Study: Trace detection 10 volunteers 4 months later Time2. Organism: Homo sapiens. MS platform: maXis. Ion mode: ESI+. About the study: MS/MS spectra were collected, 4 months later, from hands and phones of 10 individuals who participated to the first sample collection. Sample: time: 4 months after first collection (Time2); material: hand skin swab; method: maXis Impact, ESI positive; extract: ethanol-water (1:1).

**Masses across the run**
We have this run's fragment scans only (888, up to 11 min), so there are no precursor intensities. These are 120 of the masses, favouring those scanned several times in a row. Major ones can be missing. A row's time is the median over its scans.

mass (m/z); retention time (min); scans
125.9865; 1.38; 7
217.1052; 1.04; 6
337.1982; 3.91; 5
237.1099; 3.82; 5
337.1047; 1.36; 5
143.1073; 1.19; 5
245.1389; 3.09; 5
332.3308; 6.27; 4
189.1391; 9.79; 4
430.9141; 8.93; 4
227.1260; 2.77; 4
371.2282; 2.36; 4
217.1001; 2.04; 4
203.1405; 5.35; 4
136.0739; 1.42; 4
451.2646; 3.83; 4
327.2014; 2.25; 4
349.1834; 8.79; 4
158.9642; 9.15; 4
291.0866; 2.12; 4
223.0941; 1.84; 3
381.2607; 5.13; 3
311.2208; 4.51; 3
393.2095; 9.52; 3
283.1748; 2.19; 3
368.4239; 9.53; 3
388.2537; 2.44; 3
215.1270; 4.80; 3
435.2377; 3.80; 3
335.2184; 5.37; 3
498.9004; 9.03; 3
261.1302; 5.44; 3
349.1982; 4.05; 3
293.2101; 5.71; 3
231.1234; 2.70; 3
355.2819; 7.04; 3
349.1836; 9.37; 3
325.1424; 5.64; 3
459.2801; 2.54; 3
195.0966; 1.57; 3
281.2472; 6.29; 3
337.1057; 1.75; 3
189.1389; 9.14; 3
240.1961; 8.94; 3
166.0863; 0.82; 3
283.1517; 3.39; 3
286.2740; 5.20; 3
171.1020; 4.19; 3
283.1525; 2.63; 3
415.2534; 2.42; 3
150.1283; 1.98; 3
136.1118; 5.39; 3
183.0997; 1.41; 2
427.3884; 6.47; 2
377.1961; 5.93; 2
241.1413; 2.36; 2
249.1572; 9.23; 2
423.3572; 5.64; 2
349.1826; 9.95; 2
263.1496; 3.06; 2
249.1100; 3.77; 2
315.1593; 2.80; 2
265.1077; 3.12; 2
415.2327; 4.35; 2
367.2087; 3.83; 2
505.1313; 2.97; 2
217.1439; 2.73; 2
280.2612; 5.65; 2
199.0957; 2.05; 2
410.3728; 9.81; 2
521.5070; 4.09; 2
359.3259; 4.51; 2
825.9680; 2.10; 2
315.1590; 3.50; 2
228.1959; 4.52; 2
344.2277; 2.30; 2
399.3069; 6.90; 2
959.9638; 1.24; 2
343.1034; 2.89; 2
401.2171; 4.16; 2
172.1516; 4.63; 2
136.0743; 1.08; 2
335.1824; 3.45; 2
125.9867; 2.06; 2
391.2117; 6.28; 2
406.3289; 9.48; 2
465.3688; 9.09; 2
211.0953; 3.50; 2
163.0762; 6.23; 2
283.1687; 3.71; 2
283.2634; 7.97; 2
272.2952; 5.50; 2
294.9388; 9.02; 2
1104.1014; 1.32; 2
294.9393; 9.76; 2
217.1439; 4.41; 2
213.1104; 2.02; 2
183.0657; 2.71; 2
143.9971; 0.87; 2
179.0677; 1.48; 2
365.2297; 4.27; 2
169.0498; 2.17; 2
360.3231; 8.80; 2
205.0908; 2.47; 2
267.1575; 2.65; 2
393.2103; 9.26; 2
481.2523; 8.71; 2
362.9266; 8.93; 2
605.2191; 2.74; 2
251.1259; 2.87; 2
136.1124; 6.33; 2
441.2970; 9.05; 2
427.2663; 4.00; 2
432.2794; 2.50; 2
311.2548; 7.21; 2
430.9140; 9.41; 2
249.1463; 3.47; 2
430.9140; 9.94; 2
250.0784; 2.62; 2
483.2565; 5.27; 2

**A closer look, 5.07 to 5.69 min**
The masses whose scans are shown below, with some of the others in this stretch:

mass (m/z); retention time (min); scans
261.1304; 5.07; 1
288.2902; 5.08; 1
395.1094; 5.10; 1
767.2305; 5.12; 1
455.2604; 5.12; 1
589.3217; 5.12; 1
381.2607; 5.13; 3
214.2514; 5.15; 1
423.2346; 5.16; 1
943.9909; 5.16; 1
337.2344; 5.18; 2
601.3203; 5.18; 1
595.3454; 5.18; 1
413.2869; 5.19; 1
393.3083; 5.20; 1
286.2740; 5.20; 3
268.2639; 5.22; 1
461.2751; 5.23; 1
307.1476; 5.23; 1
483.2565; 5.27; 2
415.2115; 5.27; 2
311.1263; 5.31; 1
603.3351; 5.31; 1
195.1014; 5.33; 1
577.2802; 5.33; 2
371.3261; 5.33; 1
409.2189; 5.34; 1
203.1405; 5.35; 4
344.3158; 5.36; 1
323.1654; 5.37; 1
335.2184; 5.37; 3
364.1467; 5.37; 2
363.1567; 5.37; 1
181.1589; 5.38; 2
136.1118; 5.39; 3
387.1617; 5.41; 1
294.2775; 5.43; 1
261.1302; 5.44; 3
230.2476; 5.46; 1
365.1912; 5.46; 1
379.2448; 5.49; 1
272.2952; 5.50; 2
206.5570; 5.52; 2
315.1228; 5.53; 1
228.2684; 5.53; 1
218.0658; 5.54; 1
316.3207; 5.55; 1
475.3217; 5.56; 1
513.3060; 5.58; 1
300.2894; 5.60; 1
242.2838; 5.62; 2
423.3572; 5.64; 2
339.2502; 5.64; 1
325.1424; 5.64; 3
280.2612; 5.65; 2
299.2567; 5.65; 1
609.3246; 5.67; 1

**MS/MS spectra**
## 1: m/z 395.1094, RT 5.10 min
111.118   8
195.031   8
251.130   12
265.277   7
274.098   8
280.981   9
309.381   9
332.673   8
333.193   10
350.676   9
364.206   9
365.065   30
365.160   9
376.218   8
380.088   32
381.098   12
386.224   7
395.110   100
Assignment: Tentative composition C20H20NaO7+.

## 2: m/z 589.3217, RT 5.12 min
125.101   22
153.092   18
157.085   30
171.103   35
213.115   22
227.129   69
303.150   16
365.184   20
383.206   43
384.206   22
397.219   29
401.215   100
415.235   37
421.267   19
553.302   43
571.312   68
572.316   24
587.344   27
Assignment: Tentative composition C29H49O12+.
Peak formulas, by exact mass: 153.092: C9H13O2+; 157.085: C8H13O3+; 171.103: C9H15O3+; 227.129: C12H19O4+; 365.184: C16H29O9+; 383.206: C20H31O7+; 397.219: C21H33O7+; 401.215: C20H33O8+; 415.235: C21H35O8+; 553.302: C29H45O10+; 571.312: C29H47O11+

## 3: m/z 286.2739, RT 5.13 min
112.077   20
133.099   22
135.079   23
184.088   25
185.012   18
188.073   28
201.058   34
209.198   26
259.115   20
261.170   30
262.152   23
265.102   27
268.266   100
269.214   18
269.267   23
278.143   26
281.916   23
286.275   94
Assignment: Tentative composition C17H36NO2+. Some main peaks are unassigned, so the spectrum may be mixed.

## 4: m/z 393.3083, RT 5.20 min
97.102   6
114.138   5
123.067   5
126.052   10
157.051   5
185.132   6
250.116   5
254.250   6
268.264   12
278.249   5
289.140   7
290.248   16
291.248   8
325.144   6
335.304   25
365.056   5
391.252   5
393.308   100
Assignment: Tentatively Myristamidopropyl betaine, CCCCCCCCCCCCCC(=O)NCCC[N+](C)(C)CC(=O)[O-] or a related isomer (C21H42N2O3, [M+Na]+). (p = 0.60).
Peak formulas, by exact mass: 97.102: C7H13+; 126.052: C4H9NNaO2+; 254.250: C16H32NO+; 268.264: C17H34NO+; 278.249: C18H32NO+; 393.308: C21H42N2NaO3+ precursor

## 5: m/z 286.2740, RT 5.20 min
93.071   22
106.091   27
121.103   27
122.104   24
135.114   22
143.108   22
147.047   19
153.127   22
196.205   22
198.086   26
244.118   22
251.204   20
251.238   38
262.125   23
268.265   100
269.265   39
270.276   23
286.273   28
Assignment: Tentative composition C17H36NO2+. Some main peaks are unassigned, so the spectrum may be mixed.

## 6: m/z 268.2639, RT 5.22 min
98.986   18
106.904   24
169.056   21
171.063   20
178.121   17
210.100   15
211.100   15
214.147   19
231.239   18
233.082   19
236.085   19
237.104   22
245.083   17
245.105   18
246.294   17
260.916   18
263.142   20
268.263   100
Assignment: Tentative composition C17H34NO+. This ion alone may not settle the call. Some main peaks are unassigned, so the spectrum may be mixed.

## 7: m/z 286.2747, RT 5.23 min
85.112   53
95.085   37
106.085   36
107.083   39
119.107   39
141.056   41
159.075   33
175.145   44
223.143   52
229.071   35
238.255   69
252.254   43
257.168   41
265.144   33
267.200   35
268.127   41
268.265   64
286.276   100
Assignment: Tentative composition C17H36NO2+.

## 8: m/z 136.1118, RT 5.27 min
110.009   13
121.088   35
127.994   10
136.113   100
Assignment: The ion is C9H14N+. (p = 0.97)

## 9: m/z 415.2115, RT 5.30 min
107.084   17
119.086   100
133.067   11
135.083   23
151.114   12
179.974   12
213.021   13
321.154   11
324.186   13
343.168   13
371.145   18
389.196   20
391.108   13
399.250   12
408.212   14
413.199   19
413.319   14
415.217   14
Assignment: Tentative composition C24H31O6+.

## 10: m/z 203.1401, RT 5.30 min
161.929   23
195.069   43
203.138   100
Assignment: The ion is C12H20NaO+. This ion alone may not settle the call.

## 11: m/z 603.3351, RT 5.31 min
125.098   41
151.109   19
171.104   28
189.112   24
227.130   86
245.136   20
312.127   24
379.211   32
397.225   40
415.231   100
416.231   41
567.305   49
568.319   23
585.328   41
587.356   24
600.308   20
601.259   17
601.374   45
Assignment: The ion is C30H51O12+. A better scan would help confirm this.

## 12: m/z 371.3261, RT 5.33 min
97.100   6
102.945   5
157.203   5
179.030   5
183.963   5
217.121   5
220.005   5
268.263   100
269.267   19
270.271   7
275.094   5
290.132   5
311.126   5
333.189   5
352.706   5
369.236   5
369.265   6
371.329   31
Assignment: Tentative composition C21H43N2O3+. A better scan would help confirm this. (p = 0.71).
Peak formulas, by exact mass: 97.100: C7H13+; 268.263: C17H34NO+; 371.329: C21H43N2O3+ precursor

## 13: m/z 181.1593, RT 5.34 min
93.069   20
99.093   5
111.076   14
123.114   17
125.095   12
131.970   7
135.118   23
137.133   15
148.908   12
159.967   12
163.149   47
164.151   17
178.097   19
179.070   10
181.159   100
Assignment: Likely formula C12H20O ([M+H]+, ion C12H21O+). (p = 0.74).
Peak formulas, by exact mass: 93.069: C7H9+; 125.095: C8H13O+; 135.118: C10H15+; 137.133: C10H17+; 163.149: C12H19+; 181.159: C12H21O+ precursor

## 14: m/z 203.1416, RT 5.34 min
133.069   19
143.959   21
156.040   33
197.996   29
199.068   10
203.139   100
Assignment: Elutes with scan 13, and the two masses fit one molecule, C12H20O, as [M+H]+ there and [M+Na]+ here. The ion is then C12H20NaO+.

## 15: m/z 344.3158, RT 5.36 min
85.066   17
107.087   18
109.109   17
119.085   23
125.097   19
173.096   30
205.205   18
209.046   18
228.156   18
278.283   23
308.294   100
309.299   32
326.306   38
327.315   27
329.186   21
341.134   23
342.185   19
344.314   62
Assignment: Tentative composition C20H42NO3+.

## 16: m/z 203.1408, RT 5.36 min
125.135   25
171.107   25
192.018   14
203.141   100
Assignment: Comes out with scan 13, and together they fit one molecule, C12H20O, as [M+H]+ there and [M+Na]+ here. So this ion is probably C12H20NaO+.

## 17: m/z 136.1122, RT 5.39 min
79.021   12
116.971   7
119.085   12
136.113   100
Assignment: Tentative composition C9H14N+.

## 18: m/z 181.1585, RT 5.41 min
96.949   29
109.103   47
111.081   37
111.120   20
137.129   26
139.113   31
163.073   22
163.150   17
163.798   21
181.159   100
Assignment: The ion is C12H21O+. (p = 0.92).
Ranked candidates for C12H20O [M+H]+: 5-ethyl-3,4,5,6-tetramethylcyclohex-2-en-1-one, CCC1(C)C(C)C(=O)C=C(C)C1C (0.11); 5-propan-2-yl-2-propylcyclohex-2-en-1-one, CCCC1=CCC(C(C)C)CC1=O (0.05); 2,5-dimethyl-3-[(2S)-pentan-2-yl]cyclopent-2-en-1-one, CCCC(C)C1=C(C)C(=O)C(C)C1 (0.05); something else (0.79)
Peak formulas, by exact mass: 109.103: C8H13+; 111.081: C7H11O+; 139.113: C9H15O+; 163.150: C12H19+; 181.159: C12H21O+ precursor

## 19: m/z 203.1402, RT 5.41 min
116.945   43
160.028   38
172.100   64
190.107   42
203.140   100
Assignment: Appears at about the same time as scan 13, and together they fit one molecule, C12H20O, as [M+H]+ there and [M+Na]+ here. So this ion is probably C12H20NaO+.

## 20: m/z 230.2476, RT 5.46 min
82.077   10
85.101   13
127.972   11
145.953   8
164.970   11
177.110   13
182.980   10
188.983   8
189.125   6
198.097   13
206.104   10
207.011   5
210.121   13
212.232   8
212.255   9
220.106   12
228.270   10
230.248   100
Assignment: Tentative composition C14H32NO+. A better scan would help confirm this.

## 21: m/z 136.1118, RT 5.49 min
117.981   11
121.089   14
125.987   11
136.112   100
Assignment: The ion is C9H14N+.

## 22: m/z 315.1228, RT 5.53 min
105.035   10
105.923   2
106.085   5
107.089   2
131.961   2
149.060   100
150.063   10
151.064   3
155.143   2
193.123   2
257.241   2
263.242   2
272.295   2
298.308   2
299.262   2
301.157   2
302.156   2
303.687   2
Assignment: [M+H]+ of C18H18O5, probably Diethylene glycol dibenzoate, O=C(OCCOCCOC(=O)c1ccccc1)c1ccccc1. A better scan would help confirm this. (p = 0.79).
Ranked candidates for C18H18O5 [M+H]+: Diethylene glycol dibenzoate, O=C(OCCOCCOC(=O)c1ccccc1)c1ccccc1 (0.79); something else (0.21)
Peak formulas, by exact mass: 149.060: C9H9O2+ (piece *CCOC(=O)c1ccccc1)

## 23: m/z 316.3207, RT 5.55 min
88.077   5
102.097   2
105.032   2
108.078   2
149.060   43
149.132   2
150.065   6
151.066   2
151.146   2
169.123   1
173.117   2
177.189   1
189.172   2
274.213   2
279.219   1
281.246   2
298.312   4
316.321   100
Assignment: Tentative composition C19H42NO2+. A better scan would help confirm this.

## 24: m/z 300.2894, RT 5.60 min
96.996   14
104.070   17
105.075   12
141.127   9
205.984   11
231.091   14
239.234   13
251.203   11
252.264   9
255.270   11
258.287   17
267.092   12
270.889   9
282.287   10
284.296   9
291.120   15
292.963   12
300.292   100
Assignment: Tentative composition C18H38NO2+.

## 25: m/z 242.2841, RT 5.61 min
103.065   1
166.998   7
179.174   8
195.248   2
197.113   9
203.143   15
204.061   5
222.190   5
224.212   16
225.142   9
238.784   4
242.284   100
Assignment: Tentative composition C16H36N+.

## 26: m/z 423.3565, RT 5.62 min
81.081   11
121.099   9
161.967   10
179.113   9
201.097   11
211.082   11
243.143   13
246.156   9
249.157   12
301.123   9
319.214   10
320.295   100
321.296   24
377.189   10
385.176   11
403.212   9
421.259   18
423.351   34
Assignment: Tentative composition C25H47N2O3+.

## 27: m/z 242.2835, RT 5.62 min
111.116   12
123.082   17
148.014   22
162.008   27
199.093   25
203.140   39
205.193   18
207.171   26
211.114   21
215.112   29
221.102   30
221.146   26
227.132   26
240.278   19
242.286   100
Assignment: Tentative composition C16H36N+. A better scan would help confirm this. Some main peaks are unassigned, so the spectrum may be mixed.

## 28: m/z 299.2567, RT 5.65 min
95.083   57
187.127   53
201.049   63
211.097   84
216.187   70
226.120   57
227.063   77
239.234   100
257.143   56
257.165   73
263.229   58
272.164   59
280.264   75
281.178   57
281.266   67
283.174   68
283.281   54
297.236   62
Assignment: Tentative composition C18H35O3+. Some main peaks are unassigned, so the spectrum may be mixed.

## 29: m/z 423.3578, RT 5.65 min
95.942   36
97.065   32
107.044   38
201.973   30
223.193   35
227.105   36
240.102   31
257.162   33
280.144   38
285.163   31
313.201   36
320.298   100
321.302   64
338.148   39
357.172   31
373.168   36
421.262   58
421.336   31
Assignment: Tentative composition C25H47N2O3+. A better scan would help confirm this. Some main peaks are unassigned, so the spectrum may be mixed.

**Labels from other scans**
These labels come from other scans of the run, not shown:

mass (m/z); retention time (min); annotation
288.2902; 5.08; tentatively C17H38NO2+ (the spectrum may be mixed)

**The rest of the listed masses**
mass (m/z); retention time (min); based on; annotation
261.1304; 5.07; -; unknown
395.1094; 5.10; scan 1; tentatively C20H20NaO7+
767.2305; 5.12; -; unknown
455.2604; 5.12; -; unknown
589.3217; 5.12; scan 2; tentatively C29H49O12+
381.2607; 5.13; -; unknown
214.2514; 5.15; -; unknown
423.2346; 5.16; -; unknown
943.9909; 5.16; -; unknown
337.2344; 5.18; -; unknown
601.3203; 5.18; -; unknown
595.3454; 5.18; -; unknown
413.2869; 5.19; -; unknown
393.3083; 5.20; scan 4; tentatively Myristamidopropyl betaine or an isomer, C21H42N2O3 [M+Na]+, usually a lab contaminant
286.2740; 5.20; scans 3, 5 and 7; tentatively C17H36NO2+ (the spectrum may be mixed)
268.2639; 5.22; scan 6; tentatively C17H34NO+ (the spectrum may be mixed)
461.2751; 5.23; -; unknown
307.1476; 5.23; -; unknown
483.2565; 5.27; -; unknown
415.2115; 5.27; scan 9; tentatively C24H31O6+
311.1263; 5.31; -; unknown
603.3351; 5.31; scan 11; probably C30H51O12+
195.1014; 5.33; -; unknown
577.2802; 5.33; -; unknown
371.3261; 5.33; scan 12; tentatively C21H43N2O3+
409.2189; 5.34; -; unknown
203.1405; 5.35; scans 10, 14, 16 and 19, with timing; probably [M+Na]+ of the molecule that gives 181.1589 (C12H20O)
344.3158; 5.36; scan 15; tentatively C20H42NO3+
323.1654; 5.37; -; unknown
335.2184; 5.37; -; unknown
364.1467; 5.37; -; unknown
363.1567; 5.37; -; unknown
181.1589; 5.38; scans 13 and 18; probably C12H20O [M+H]+
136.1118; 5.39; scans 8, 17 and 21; C9H14N+
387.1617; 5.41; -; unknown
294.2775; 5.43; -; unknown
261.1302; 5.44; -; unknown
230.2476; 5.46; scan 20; tentatively C14H32NO+
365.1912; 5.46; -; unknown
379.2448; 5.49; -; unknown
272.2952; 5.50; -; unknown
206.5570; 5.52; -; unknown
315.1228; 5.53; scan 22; likely Diethylene glycol dibenzoate, C18H18O5 [M+H]+, usually a lab contaminant
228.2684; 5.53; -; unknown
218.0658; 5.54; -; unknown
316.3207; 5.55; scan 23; tentatively C19H42NO2+
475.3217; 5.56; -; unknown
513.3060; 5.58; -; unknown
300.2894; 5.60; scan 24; tentatively C18H38NO2+
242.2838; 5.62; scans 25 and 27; tentatively C16H36N+
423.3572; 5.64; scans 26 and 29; tentatively C25H47N2O3+
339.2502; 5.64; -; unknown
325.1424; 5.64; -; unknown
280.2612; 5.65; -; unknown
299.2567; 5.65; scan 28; tentatively C18H35O3+ (the spectrum may be mixed)
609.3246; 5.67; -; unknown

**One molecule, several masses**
- At 5.38 min, 2 masses probably come from one molecule, C12H20O: 181.1589 [M+H]+ and 203.1405 [M+Na]+.